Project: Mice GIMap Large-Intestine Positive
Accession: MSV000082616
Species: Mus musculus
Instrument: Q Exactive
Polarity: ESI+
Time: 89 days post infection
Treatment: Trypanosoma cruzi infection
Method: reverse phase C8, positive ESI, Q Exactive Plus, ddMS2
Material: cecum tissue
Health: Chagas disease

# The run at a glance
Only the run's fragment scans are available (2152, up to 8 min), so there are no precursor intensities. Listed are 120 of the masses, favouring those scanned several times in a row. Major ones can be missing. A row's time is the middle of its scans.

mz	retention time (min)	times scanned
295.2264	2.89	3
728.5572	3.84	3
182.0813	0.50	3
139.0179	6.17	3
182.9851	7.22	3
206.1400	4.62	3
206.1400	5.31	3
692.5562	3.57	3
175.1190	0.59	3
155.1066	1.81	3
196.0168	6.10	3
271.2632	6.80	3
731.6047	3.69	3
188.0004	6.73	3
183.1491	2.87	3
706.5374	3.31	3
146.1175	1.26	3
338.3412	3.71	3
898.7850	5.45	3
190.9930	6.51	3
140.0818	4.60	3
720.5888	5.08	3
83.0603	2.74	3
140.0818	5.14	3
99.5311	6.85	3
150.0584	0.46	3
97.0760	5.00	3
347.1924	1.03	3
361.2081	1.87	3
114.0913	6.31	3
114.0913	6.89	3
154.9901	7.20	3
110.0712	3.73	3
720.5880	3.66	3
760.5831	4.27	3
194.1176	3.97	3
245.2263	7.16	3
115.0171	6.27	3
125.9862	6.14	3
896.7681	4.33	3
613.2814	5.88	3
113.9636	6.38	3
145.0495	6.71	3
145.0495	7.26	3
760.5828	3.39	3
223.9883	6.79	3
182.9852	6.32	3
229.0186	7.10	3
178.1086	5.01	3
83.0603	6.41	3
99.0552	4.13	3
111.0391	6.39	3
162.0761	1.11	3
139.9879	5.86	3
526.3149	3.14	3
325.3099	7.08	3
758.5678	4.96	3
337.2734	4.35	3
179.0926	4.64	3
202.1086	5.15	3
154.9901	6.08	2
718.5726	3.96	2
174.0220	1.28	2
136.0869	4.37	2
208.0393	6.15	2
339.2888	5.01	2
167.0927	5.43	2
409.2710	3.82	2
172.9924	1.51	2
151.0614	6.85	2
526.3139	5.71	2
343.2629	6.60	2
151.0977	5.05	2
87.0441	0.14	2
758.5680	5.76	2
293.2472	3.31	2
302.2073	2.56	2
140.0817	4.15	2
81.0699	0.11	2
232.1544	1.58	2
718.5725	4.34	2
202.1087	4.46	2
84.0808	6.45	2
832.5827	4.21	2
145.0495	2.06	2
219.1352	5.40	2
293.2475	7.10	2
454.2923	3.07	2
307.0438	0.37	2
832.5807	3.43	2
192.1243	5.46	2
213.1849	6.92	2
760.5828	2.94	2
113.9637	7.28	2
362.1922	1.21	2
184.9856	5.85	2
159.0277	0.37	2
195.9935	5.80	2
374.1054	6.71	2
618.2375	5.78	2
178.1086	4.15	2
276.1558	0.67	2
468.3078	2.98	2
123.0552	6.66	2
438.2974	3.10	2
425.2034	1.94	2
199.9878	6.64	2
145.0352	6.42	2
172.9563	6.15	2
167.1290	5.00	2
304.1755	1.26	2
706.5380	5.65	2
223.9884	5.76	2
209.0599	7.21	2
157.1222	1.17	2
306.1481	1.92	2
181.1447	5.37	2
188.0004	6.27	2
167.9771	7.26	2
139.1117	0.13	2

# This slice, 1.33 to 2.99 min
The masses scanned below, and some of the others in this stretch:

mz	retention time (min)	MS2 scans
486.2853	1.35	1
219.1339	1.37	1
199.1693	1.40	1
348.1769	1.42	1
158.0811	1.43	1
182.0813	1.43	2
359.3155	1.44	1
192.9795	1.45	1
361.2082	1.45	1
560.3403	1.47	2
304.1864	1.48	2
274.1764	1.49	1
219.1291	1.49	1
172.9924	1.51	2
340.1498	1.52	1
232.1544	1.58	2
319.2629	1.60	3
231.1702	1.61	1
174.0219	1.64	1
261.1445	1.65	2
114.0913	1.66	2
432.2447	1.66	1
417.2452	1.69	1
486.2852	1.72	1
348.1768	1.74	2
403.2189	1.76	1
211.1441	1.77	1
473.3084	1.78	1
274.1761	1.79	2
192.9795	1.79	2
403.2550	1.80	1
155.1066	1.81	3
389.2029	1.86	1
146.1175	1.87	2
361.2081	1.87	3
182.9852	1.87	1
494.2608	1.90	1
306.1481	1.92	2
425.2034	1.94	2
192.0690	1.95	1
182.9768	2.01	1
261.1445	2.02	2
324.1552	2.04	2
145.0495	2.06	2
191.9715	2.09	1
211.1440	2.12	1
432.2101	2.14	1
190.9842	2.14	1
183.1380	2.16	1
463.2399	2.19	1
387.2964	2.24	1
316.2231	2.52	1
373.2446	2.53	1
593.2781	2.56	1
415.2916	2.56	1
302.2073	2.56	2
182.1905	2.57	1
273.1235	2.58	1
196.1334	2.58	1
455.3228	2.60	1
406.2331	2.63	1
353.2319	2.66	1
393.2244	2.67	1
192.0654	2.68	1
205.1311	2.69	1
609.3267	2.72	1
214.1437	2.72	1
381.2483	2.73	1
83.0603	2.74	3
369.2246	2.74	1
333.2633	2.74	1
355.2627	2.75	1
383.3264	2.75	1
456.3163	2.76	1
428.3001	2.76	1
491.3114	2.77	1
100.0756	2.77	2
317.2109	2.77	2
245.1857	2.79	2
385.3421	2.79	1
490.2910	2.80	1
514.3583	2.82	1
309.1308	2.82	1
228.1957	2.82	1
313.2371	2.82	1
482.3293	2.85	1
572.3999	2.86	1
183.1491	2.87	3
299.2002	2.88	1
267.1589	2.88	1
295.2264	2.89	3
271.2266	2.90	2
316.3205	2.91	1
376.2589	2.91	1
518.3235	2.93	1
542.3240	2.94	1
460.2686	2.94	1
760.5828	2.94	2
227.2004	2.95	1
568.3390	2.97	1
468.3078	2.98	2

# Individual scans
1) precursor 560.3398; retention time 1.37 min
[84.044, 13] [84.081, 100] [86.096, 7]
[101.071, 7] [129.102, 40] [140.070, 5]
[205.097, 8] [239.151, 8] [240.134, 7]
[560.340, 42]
Composition C24H46N7O8+; not identified further. Class: Carboxylic acids and derivatives.
Assigned peaks:
  84.044: C4H6NO+
  84.081: C5H10N+
  86.096: C5H12N+
  101.071: C4H9N2O+
  129.102: C6H13N2O+
  140.070: C7H10NO2+
  205.097: C11H13N2O2+
  239.151: C11H19N4O2+
  240.134: C11H18N3O3+
  560.340: C24H46N7O8+ (precursor)

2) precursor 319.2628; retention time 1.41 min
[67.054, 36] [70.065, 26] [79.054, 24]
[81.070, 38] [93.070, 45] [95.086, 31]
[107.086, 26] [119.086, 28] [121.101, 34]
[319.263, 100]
By mass alone: 121.101 C9H13+, 119.086 C9H11+, 107.086 C8H11+, 95.086 C7H11+, 93.070 C7H9+, 81.070 C6H9+, 79.054 C6H7+, 70.065 C4H8N+, 67.054 C5H7+. Possible markers: 70.065 (proline immonium). No confident formula. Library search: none.

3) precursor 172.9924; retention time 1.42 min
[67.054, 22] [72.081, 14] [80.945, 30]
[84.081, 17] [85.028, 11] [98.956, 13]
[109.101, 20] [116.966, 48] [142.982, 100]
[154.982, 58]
Neutral losses: H2O to 154.982, CH2O to 142.982. No confident formula. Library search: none.

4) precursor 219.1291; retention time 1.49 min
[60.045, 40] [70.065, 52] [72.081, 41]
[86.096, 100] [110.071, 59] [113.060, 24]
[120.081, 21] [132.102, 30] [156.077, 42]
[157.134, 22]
By mass alone: 157.134 C8H17N2O+, 86.096 C5H12N+, 72.081 C4H10N+, 70.065 C4H8N+, 60.045 C2H6NO+. Possible markers: 86.096 (leucine or isoleucine immonium), 70.065 (proline immonium). No confident formula. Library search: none.

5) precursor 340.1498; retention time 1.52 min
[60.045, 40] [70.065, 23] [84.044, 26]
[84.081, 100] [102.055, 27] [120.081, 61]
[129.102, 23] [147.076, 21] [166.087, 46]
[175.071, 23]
Ion C15H22N3O6+, likely [M+H]+ of C15H21N3O6; structure open. Class: Polypeptides.
Assigned peaks:
  60.045: C2H6NO+
  70.065: C4H8N+
  84.044: C4H6NO+
  84.081: C5H10N+
  102.055: C4H8NO2+
  120.081: C8H10N+
  129.102: C6H13N2O+
  147.076: C5H11N2O3+
  166.087: C9H12NO2+
  175.071: C6H11N2O4+
Structure candidates for C15H21N3O6 [M+H]+, most likely first:
  Ser-Ser-Phe, NC(CO)C(=O)NC(CO)C(=O)NC(Cc1ccccc1)C(=O)O 47%
  none of these 53%

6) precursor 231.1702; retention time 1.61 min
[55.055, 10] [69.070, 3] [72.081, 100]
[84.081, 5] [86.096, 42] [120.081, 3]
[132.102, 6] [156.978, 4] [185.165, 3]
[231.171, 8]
Ion C11H23N2O3+, likely [M+H]+ of C11H22N2O3; structure open. Class: Carboxylic acids and derivatives.
Assigned peaks:
  55.055: C4H7+
  72.081: C4H10N+
  84.081: C5H10N+
  86.096: C5H12N+
  132.102: C6H14NO2+
  231.171: C11H23N2O3+ (precursor)
Structure candidates for C11H22N2O3 [M+H]+, most likely first:
  Valylleucine, CC(C)CC(NC(=O)C(N)C(C)C)C(=O)O 8%
  ValylIsoleucine, CCC(C)C(NC(=O)C(N)C(C)C)C(=O)O 5%
  none of these 87%

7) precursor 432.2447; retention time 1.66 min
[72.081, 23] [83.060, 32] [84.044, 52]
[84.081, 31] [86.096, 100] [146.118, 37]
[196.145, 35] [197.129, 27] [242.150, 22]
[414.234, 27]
Ion C18H34N5O7+, likely [M+H]+ of C18H33N5O7; structure open.
Assigned peaks:
  72.081: C4H10N+
  83.060: C4H7N2+
  84.044: C4H6NO+
  84.081: C5H10N+
  86.096: C5H12N+
  146.118: C7H16NO2+
  196.145: C10H18N3O+
  197.129: C10H17N2O2+
  242.150: C11H20N3O3+
  414.234: C18H32N5O6+
Structure candidates for C18H33N5O7 [M+H]+, most likely first:
  CC(C)CC(NC(=O)C(N)CCC(N)=O)C(=O)NC(C)C(=O)NC(C(=O)O)C(C)O (in silico) 14%
  CCC(C)C(NC(=O)C(N)CCC(N)=O)C(=O)NC(C)C(=O)NC(C(=O)O)C(C)O (in silico) 4%
  none of these 82%

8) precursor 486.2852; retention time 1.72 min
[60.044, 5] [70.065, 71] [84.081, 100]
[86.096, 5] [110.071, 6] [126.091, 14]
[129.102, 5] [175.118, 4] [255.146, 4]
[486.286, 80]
By mass alone: 129.102 C6H13N2O+, 126.091 C7H12NO+, 110.071 C5H8N3+, 84.081 C5H10N+, 70.065 C4H8N+, 60.044 C2H6NO+. Possible markers: 84.081 (lysine or pipecolate immonium), 70.065 (proline immonium). No confident formula. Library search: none.

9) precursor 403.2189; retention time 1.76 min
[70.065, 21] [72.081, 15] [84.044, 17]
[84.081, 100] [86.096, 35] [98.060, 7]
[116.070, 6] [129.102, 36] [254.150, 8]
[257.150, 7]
Ion C17H31N4O7+, likely [M+H]+ of C17H30N4O7; structure open. This scan alone may not settle the call.
Assigned peaks:
  70.065: C4H8N+
  72.081: C4H10N+
  84.044: C4H6NO+
  84.081: C5H10N+
  86.096: C5H12N+
  98.060: C5H8NO+
  116.070: C5H10NO2+
  129.102: C6H13N2O+
  254.150: C12H20N3O3+
  257.150: C12H21N2O4+

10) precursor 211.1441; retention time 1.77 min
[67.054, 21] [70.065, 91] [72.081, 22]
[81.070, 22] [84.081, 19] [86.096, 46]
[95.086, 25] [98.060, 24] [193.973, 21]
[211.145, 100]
Ion C11H19N2O2+, likely [M+H]+ of C11H18N2O2; structure open. Class: Carboxylic acids and derivatives.
Assigned peaks:
  67.054: C5H7+
  70.065: C4H8N+
  72.081: C4H10N+
  81.070: C6H9+
  84.081: C5H10N+
  86.096: C5H12N+
  95.086: C7H11+
  98.060: C5H8NO+
  211.145: C11H19N2O2+ (precursor)
Structure candidates for C11H18N2O2 [M+H]+, most likely first:
  Cyclo(proline-leucine), CC(C)CC1NC(=O)C2CCCN2C1=O 48%
  none of these 52%

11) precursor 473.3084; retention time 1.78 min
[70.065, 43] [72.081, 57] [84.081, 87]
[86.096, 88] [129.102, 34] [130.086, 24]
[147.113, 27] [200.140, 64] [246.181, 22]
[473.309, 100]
Ion C21H41N6O6+, likely [M+H]+ of C21H40N6O6; structure open. Class: Polypeptides.
Assigned peaks:
  70.065: C4H8N+
  72.081: C4H10N+
  84.081: C5H10N+
  86.096: C5H12N+
  129.102: C6H13N2O+
  130.086: C6H12NO2+
  147.113: C6H15N2O2+
  200.140: C9H18N3O2+
  246.181: C11H24N3O3+
  473.309: C21H41N6O6+ (precursor)
Structure candidates for C21H40N6O6 [M+H]+, most likely first:
  CC(C)CC(NC(=O)C(N)CC(N)=O)C(=O)NC(C(=O)NC(CCCCN)C(=O)O)C(C)C (in silico) 17%
  CCC(C)C(NC(=O)C(N)CC(N)=O)C(=O)NC(C(=O)NC(CCCCN)C(=O)O)C(C)C (in silico) 5%
  none of these 78%

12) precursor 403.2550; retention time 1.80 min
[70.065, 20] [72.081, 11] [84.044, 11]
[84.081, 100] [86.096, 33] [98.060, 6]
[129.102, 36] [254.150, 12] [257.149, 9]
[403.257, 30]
Level 4: C18H34N4O6 | [M+H]+.
Assigned peaks:
  70.065: C4H8N+
  72.081: C4H10N+
  84.044: C4H6NO+
  84.081: C5H10N+
  86.096: C5H12N+
  98.060: C5H8NO+
  129.102: C6H13N2O+
  254.150: C12H20N3O3+
  257.149: C12H21N2O4+
  403.257: C18H35N4O6+ (precursor)

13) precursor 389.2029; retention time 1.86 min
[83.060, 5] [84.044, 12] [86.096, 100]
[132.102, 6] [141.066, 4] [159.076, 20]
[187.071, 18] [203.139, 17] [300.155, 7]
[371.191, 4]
Ion C16H29N4O7+, likely [M+H]+ of C16H28N4O7; structure open.
Assigned peaks:
  83.060: C4H7N2+
  84.044: C4H6NO+
  86.096: C5H12N+
  132.102: C6H14NO2+
  141.066: C6H9N2O2+
  159.076: C6H11N2O3+
  187.071: C7H11N2O4+
  203.139: C9H19N2O3+
  300.155: C13H22N3O5+

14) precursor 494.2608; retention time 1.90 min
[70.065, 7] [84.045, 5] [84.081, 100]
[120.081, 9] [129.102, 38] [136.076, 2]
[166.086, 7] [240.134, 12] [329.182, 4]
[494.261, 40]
Ion C23H36N5O7+, likely [M+H]+ of C23H35N5O7; structure open. Class: Carboxylic acids and derivatives.
Assigned peaks:
  70.065: C4H8N+
  84.045: C4H6NO+
  84.081: C5H10N+
  120.081: C8H10N+
  129.102: C6H13N2O+
  166.086: C9H12NO2+
  240.134: C11H18N3O3+
  329.182: C14H25N4O5+
  494.261: C23H36N5O7+ (precursor)
Structure candidates for C23H35N5O7 [M+H]+, most likely first:
  CC(NC(=O)C(CCC(=O)O)NC(=O)C(N)CCCCN)C(=O)NC(Cc1ccccc1)C(=O)O (in silico) 21%
  none of these 79%

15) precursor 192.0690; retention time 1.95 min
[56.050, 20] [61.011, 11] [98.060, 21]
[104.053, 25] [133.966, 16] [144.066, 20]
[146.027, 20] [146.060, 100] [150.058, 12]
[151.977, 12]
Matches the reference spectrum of N-acetyl-dl-methionine. Formula C7H13NO3S, ion [M+H]+, structure CSCCC(NC(C)=O)C(=O)O. Belongs to Organic acids and derivatives > Carboxylic acids and derivatives.
Assigned peaks:
  56.050: C3H6N+
  61.011: C2H5S+
  98.060: C5H8NO+
  104.053: C4H10NS+
  144.066: C6H10NO3+
  146.027: C5H8NO2S+
  150.058: C5H12NO2S+

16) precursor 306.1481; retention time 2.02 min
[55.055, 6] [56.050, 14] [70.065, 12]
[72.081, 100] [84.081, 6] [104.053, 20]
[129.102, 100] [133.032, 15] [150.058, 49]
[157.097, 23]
Ion C12H24N3O4S+, likely [M+H]+ of C12H23N3O4S; structure open. Class: Carboxylic acids and derivatives.
Assigned peaks:
  55.055: C4H7+
  56.050: C3H6N+
  70.065: C4H8N+
  72.081: C4H10N+
  84.081: C5H10N+
  104.053: C4H10NS+
  129.102: C6H13N2O+
  133.032: C5H9O2S+
  150.058: C5H12NO2S+
  157.097: C7H13N2O2+
Structure candidates for C12H23N3O4S [M+H]+, most likely first:
  Val-Gly-Met, CSCCC(NC(=O)CNC(=O)C(N)C(C)C)C(=O)O 23%
  Gly-Val-Met, CSCCC(NC(=O)C(NC(=O)CN)C(C)C)C(=O)O 10%
  none of these 67%

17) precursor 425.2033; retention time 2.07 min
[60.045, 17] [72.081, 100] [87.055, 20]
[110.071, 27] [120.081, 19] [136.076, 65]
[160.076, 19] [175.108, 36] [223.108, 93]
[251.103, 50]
Ion C19H29N4O7+, likely [M+H]+ of C19H28N4O7; structure open. Class: Polypeptides.
Assigned peaks:
  60.045: C2H6NO+
  72.081: C4H10N+
  87.055: C3H7N2O+
  110.071: C5H8N3+
  120.081: C8H10N+
  136.076: C8H10NO+
  160.076: C10H10NO+
  175.108: C7H15N2O3+
  223.108: C11H15N2O3+
  251.103: C12H15N2O4+
Structure candidates for C19H28N4O7 [M+H]+, most likely first:
  CC(C)C(NC(=O)C(Cc1ccc(O)cc1)NC(=O)C(N)CO)C(=O)NCC(=O)O (in silico) 20%
  none of these 80%

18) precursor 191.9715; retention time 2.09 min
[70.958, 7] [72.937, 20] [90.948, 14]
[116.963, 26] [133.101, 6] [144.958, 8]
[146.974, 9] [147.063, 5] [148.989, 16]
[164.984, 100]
Likely inorganic or metal-containing ion.

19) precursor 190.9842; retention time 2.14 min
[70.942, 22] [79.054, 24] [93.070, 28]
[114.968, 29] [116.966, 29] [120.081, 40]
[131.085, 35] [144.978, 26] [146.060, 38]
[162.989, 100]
Neutral losses: CO to 162.989, CH2O2 to 144.978. No confident formula. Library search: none.

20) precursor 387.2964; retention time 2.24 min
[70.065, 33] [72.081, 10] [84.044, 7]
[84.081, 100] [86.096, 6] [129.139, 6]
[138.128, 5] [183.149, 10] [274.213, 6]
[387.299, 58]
Ion C19H39N4O4+, likely [M+H]+ of C19H38N4O4; structure open. Class: Carboxylic acids and derivatives.
Assigned peaks:
  70.065: C4H8N+
  72.081: C4H10N+
  84.044: C4H6NO+
  84.081: C5H10N+
  86.096: C5H12N+
  129.139: C7H17N2+
  138.128: C9H16N+
  183.149: C10H19N2O+
  274.213: C13H28N3O3+
  387.299: C19H39N4O4+ (precursor)
Structure candidates for C19H38N4O4 [M+H]+, most likely first:
  CCC(C)C(NC(=O)C(NC(=O)C(N)CCCCN(C)C)C(C)C)C(=O)O (in silico) 5%
  CC(C)CC(NC(=O)C(NC(=O)C(N)CCCCN(C)C)C(C)C)C(=O)O (in silico) 5%
  none of these 90%

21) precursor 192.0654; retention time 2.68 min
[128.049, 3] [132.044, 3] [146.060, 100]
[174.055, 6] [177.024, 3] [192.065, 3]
Tentatively (2-oxo-2,3-dihydro-1H-indol-3-yl)acetic acid, O=C(O)CC1C(O)=Nc2ccccc21 or a related isomer (C10H9NO3, [M+H]+). Class: Indoles and derivatives.
Assigned peaks:
  146.060: C9H8NO+
  174.055: C10H8NO2+
  192.065: C10H10NO3+ (precursor)
Structure candidates for C10H9NO3 [M+H]+, most likely first:
  (2-oxo-2,3-dihydro-1H-indol-3-yl)acetic acid, O=C(O)CC1C(O)=Nc2ccccc21 44%
  4-hydroxy-1,2-dihydroquinoline-2-carboxylic acid, O=C(O)C1C=C(O)c2ccccc2N1 3%
  none of these 53%

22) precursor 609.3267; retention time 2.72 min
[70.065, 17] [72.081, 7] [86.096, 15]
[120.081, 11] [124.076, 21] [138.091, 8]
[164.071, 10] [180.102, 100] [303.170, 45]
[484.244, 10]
Ion C33H45N4O7+, likely [M+H]+ of C33H44N4O7; structure open. Class: Tetrapyrroles and derivatives.
Assigned peaks:
  70.065: C4H8N+
  72.081: C4H10N+
  86.096: C5H12N+
  120.081: C8H10N+
  124.076: C7H10NO+
  138.091: C8H12NO+
  164.071: C9H10NO2+
  180.102: C10H14NO2+
  303.170: C17H23N2O3+
  484.244: C26H34N3O6+

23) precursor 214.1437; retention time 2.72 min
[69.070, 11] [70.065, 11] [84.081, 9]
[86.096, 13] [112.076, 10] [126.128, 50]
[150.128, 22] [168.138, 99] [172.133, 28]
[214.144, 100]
Ion C11H20NO3+, likely [M+H]+ of C11H19NO3; structure open. Class: Carboxylic acids and derivatives.
Assigned peaks:
  69.070: C5H9+
  70.065: C4H8N+
  84.081: C5H10N+
  86.096: C5H12N+
  112.076: C6H10NO+
  126.128: C8H16N+
  150.128: C10H16N+
  168.138: C10H18NO+
  172.133: C9H18NO2+
  214.144: C11H20NO3+ (precursor)
Structure candidates for C11H19NO3 [M+H]+, most likely first:
  4-methyl-2-[[(Z)-4-oxopent-2-en-2-yl]amino]pentanoic acid, CC(=O)C=C(C)NC(CC(C)C)C(=O)O 30%
  CCC(C)C(NC(C)=CC(C)=O)C(=O)O (in silico) 3%
  none of these 67%

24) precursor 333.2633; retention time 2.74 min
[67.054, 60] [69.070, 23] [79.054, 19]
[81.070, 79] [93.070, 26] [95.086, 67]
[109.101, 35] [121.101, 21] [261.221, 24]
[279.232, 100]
Ion C18H37O5+, likely [M+H]+ of C18H36O5; structure open. Class: Fatty Acyls.
Assigned peaks:
  67.054: C5H7+
  69.070: C5H9+
  79.054: C6H7+
  81.070: C6H9+
  93.070: C7H9+
  95.086: C7H11+
  109.101: C8H13+
  121.101: C9H13+
  261.221: C18H29O+
  279.232: C18H31O2+
Structure candidates for C18H36O5 [M+H]+, most likely first:
  CCCCCC(O)C(O)CC(O)CCCCCCCCC(=O)O (in silico) 5%
  9,10,13-trihydroxystearic acid, CCCCCC(O)CCC(O)C(O)CCCCCCCC(=O)O 4%
  9,12,13-trihydroxyoctadecanoic acid, CCCCCC(O)C(O)CCC(O)CCCCCCCC(=O)O (in silico) 3%
  none of these 88%

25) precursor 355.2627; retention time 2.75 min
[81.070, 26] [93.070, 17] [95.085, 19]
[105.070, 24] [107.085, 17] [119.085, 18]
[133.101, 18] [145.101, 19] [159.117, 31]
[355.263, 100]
Composition C24H35O2+; not identified further. Class: Steroids and steroid derivatives.
Assigned peaks:
  81.070: C6H9+
  93.070: C7H9+
  95.085: C7H11+
  105.070: C8H9+
  107.085: C8H11+
  119.085: C9H11+
  133.101: C10H13+
  145.101: C11H13+
  159.117: C12H15+
  355.263: C24H35O2+ (precursor)

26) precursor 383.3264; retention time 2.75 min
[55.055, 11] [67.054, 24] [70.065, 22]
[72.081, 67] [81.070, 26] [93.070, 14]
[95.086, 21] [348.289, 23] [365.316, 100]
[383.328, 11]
Ion C22H43N2O3+, likely [M+H]+ of C22H42N2O3; structure open.
Assigned peaks:
  55.055: C4H7+
  67.054: C5H7+
  70.065: C4H8N+
  72.081: C4H10N+
  81.070: C6H9+
  93.070: C7H9+
  95.086: C7H11+
  348.289: C22H38NO2+
  365.316: C22H41N2O2+
  383.328: C22H43N2O3+ (precursor)

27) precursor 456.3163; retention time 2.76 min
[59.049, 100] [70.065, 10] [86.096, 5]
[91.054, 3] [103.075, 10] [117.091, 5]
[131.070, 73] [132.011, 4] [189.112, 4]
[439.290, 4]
Ion C21H46NO9+, likely [M+NH4]+ of C21H42O9; structure open.
Assigned peaks:
  59.049: C3H7O+
  103.075: C5H11O2+
  117.091: C6H13O2+
  131.070: C6H11O3+
  189.112: C9H17O4+
Structure candidates for C21H42O9 [M+NH4]+, most likely first:
  CC(O)COC(C)COC(C)COC(C)COC(C)COC(C)COC(C)C(=O)O (in silico) 17%
  CC(O)COC(C)COC(C)COC(C)COC(C)COC(C)COCCC(=O)O 5%
  none of these 78%

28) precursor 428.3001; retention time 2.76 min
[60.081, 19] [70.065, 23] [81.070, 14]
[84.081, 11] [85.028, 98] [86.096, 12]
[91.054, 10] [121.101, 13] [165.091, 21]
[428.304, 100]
acylcarnitine; CAR 16:2;O2; C23H41NO6; [M+H]+.
Assigned peaks:
  60.081: C3H10N+
  70.065: C4H8N+
  81.070: C6H9+
  84.081: C5H10N+
  85.028: C4H5O2+
  86.096: C5H12N+
  91.054: C7H7+
  121.101: C9H13+
  165.091: C10H13O2+
  428.304: C23H42NO6+ (precursor)

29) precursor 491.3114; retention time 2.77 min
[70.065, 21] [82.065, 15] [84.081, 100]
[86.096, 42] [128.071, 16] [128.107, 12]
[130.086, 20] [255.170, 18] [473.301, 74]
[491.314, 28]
Composition C27H43N2O6+; not identified further.
Assigned peaks:
  70.065: C4H8N+
  82.065: C5H8N+
  84.081: C5H10N+
  86.096: C5H12N+
  128.071: C6H10NO2+
  128.107: C7H14NO+
  130.086: C6H12NO2+
  255.170: C13H23N2O3+
  473.301: C27H41N2O5+
  491.314: C27H43N2O6+ (precursor)

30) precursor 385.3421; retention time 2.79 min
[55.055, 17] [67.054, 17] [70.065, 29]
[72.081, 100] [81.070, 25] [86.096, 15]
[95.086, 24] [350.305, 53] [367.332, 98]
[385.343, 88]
Ion C22H45N2O3+, likely [M+H]+ of C22H44N2O3; structure open. Class: Fatty Acyls.
Assigned peaks:
  55.055: C4H7+
  67.054: C5H7+
  70.065: C4H8N+
  72.081: C4H10N+
  81.070: C6H9+
  86.096: C5H12N+
  95.086: C7H11+
  350.305: C22H40NO2+
  367.332: C22H43N2O2+
  385.343: C22H45N2O3+ (precursor)

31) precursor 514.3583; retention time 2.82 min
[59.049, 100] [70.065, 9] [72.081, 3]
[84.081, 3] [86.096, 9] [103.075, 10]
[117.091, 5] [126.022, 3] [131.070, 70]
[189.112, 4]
Ion C24H52NO10+, likely [M+NH4]+ of C24H48O10; structure open.
Assigned peaks:
  59.049: C3H7O+
  103.075: C5H11O2+
  117.091: C6H13O2+
  131.070: C6H11O3+
  189.112: C9H17O4+
Structure candidates for C24H48O10 [M+NH4]+, most likely first:
  CC(O)COC(C)COC(C)COC(C)COC(C)COC(C)COC(C)COC(C)C(=O)O (in silico) 16%
  CC(O)COC(C)COC(C)COC(C)C(=O)OC(C)COC(C)COC(C)COC(C)CO 8%
  CC(O)COC(C)COC(C)COC(C)COC(C)COC(C)COC(C)COCCC(=O)O 4%
  none of these 72%

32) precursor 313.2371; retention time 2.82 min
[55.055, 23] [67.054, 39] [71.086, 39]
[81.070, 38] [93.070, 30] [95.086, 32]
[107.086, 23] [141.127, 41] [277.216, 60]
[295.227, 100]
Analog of FA 18:3;O; mass difference +18.0106, +H2O. That gives C18H33O4+. The formula is firmer than the structure.
Assigned peaks:
  55.055: C4H7+
  67.054: C5H7+
  71.086: C5H11+
  81.070: C6H9+
  93.070: C7H9+
  95.086: C7H11+
  107.086: C8H11+
  141.127: C9H17O+
  277.216: C18H29O2+
  295.227: C18H31O3+

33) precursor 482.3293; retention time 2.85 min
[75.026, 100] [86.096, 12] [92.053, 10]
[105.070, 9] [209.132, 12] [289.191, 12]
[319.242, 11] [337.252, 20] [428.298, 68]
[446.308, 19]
Ion C27H48NO4S+, likely [M+H]+ of C27H47NO4S; structure open. Class: Steroids and steroid derivatives.
Assigned peaks:
  75.026: C3H7S+
  86.096: C5H12N+
  92.053: C3H10NS+
  105.070: C8H9+
  209.132: C16H17+
  319.242: C24H31+
  337.252: C24H33O+
  428.298: C27H42NOS+
  446.308: C27H44NO2S+
Structure candidates for C27H47NO4S [M+H]+, most likely first:
  CSCCNC(=O)CCC(C)C1CCC2C3C(O)CC4CC(O)CCC4(C)C3CC(O)C12C 45%
  CSCCNC(=O)CCC(C)C1CCC2C3C(O)C(O)C4CC(O)CCC4(C)C3CCC12C 14%
  CSCCNC(=O)CCC(C)C1C(O)CC2C3C(O)CC4CC(O)CCC4(C)C3CCC21C (in silico) 3%
  none of these 38%

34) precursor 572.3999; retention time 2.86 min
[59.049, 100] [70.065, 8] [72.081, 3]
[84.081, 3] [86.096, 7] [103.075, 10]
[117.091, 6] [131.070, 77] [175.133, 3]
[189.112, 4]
Ion C27H58NO11+, likely [M+NH4]+ of C27H54O11; structure open.
Assigned peaks:
  59.049: C3H7O+
  103.075: C5H11O2+
  117.091: C6H13O2+
  131.070: C6H11O3+
  189.112: C9H17O4+
Structure candidates for C27H54O11 [M+NH4]+, most likely first:
  CC(O)COC(C)COC(C)COC(C)COC(C)COC(C)COC(C)COC(C)COC(C)C(=O)O (in silico) 10%
  CC(O)COC(C)COC(C)COC(C)C(=O)OC(C)COC(C)COC(C)COC(C)COC(C)CO 8%
  CC(O)COC(C)COC(C)COC(C)COC(C)COC(C)COC(C)COC(C)COCCC(=O)O 7%
  none of these 75%

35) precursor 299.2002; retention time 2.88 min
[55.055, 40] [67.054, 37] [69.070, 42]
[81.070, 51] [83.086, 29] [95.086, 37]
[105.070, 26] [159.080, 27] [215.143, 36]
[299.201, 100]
Best ion formula, uncertain: C20H27O2+.
Assigned peaks:
  55.055: C4H7+
  67.054: C5H7+
  69.070: C5H9+
  81.070: C6H9+
  83.086: C6H11+
  95.086: C7H11+
  105.070: C8H9+
  159.080: C11H11O+
  215.143: C15H19O+
  299.201: C20H27O2+ (precursor)

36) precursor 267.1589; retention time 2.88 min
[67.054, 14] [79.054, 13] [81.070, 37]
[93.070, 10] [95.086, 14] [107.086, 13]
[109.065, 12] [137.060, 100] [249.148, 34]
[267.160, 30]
Composition C15H23O4+; not identified further.
Assigned peaks:
  67.054: C5H7+
  79.054: C6H7+
  81.070: C6H9+
  93.070: C7H9+
  95.086: C7H11+
  107.086: C8H11+
  109.065: C7H9O+
  137.060: C8H9O2+
  249.148: C15H21O3+
  267.160: C15H23O4+ (precursor)

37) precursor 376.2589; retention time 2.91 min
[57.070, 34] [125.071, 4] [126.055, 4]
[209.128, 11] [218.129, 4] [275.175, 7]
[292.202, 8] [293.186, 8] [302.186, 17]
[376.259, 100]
Composition C21H34N3O3+; not identified further. Class: Benzene and substituted derivatives.
Assigned peaks:
  57.070: C4H9+
  125.071: C6H9N2O+
  126.055: C6H8NO2+
  209.128: C11H17N2O2+
  218.129: C12H16N3O+
  275.175: C16H23N2O2+
  292.202: C16H26N3O2+
  293.186: C16H25N2O3+
  302.186: C17H24N3O2+
  376.259: C21H34N3O3+ (precursor)

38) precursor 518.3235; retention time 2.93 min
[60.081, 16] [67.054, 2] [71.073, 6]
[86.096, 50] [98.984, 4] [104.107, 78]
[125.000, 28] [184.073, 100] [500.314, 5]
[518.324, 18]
Composition C24H50NNaO7P+; not identified further. Class: Glycerophospholipids. This ion alone may not settle the call.
Assigned peaks:
  60.081: C3H10N+
  86.096: C5H12N+
  104.107: C5H14NO+
  518.324: C24H50NNaO7P+ (precursor)

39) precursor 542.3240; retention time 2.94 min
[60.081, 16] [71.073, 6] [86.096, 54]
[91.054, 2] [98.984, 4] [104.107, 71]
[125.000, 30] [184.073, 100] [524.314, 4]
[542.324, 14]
Composition C26H50NNaO7P+; not identified further. This ion alone may not settle the call.
Assigned peaks:
  60.081: C3H10N+
  86.096: C5H12N+
  104.107: C5H14NO+
  542.324: C26H50NNaO7P+ (precursor)

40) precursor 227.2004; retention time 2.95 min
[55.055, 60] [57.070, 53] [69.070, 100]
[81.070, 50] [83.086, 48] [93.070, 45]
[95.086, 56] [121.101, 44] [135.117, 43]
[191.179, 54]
Lipid FA 14:1 (C14H26O2, [M+H]+), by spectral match. Double-bond position and branching are not determined. Class: fatty acid.
Assigned peaks:
  55.055: C4H7+
  57.070: C4H9+
  69.070: C5H9+
  81.070: C6H9+
  83.086: C6H11+
  93.070: C7H9+
  95.086: C7H11+
  121.101: C9H13+
  191.179: C14H23+

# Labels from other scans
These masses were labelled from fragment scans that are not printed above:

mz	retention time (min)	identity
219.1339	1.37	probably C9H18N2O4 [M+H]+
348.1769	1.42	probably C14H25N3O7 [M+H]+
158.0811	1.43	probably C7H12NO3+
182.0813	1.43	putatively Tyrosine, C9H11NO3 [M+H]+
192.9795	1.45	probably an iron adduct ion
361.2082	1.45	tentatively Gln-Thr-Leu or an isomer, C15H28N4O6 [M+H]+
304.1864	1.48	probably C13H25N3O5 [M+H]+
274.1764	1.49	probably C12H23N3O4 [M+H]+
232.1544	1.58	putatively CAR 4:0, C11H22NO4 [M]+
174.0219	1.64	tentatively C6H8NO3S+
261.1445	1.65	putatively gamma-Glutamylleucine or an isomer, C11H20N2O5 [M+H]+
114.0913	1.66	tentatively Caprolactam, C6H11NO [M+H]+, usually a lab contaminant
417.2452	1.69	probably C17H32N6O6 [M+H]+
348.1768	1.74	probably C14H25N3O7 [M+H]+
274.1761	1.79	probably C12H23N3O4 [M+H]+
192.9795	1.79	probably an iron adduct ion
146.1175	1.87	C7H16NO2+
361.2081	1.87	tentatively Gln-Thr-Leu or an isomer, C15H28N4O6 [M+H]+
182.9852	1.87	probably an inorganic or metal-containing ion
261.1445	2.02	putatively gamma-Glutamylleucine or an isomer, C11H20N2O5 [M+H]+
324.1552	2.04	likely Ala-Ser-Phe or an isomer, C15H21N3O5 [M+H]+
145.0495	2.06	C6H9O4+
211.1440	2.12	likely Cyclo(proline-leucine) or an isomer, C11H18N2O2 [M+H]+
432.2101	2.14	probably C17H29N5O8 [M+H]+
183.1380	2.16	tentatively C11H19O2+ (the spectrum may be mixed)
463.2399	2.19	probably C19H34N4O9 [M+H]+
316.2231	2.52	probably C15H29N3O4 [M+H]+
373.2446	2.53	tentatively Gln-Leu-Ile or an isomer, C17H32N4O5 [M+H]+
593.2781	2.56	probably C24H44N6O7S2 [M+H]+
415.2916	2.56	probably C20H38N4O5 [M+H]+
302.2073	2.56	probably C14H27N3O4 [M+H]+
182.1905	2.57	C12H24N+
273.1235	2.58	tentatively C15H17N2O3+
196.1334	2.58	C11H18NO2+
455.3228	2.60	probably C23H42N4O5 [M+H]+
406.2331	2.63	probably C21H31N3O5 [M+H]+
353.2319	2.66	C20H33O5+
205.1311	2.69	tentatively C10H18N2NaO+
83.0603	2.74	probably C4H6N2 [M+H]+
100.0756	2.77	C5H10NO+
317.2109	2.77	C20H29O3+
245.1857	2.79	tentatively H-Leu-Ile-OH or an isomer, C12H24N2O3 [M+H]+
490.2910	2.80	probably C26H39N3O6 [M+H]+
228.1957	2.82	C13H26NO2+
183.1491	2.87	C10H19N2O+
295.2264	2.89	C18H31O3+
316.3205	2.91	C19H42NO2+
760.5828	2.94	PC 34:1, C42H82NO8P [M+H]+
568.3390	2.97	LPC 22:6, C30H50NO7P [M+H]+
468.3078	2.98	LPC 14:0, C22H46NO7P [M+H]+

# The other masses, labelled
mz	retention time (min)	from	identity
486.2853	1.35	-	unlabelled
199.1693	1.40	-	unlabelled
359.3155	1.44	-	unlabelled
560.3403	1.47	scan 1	C24H46N7O8+
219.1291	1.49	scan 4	unlabelled
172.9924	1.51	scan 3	unlabelled
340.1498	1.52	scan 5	probably C15H21N3O6 [M+H]+
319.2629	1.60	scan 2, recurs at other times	unlabelled (perhaps background, or a peak's tail)
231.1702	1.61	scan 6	probably C11H22N2O3 [M+H]+
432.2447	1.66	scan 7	probably C18H33N5O7 [M+H]+
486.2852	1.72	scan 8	unlabelled
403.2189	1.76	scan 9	probably C17H30N4O7 [M+H]+
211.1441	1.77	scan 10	probably C11H18N2O2 [M+H]+
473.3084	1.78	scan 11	probably C21H40N6O6 [M+H]+
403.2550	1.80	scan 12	probably C18H34N4O6 [M+H]+
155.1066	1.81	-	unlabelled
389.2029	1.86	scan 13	probably C16H28N4O7 [M+H]+
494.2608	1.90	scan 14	probably C23H35N5O7 [M+H]+
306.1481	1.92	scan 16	probably C12H23N3O4S [M+H]+
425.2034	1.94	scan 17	probably C19H28N4O7 [M+H]+
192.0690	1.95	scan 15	putatively N-acetyl-dl-methionine, C7H13NO3S [M+H]+
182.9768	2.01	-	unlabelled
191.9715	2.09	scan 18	probably an inorganic or metal-containing ion
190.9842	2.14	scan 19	unlabelled
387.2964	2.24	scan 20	probably C19H38N4O4 [M+H]+
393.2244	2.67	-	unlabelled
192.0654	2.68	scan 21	tentatively (2-oxo-2,3-dihydro-1H-indol-3-yl)acetic acid or an isomer, C10H9NO3 [M+H]+
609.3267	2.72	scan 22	probably C33H44N4O7 [M+H]+
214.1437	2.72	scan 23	probably C11H19NO3 [M+H]+
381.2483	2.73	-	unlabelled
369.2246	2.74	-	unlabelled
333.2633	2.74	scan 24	probably C18H36O5 [M+H]+
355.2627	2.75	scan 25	C24H35O2+
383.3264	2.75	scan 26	probably C22H42N2O3 [M+H]+
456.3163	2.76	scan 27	probably C21H42O9 [M+NH4]+
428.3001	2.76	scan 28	CAR 16:2;O2, C23H41NO6 [M+H]+
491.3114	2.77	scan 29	C27H43N2O6+
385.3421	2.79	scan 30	probably C22H44N2O3 [M+H]+
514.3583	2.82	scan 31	probably C24H48O10 [M+NH4]+
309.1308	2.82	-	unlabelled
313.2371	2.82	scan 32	C18H33O4+
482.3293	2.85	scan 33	probably C27H47NO4S [M+H]+
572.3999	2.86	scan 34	probably C27H54O11 [M+NH4]+
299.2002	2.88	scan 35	tentatively C20H27O2+
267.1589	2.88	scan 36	C15H23O4+
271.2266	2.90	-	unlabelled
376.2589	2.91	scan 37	C21H34N3O3+
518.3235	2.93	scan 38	probably C24H50NNaO7P+
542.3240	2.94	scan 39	probably C26H50NNaO7P+
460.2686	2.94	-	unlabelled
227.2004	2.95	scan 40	putatively FA 14:1, C14H26O2 [M+H]+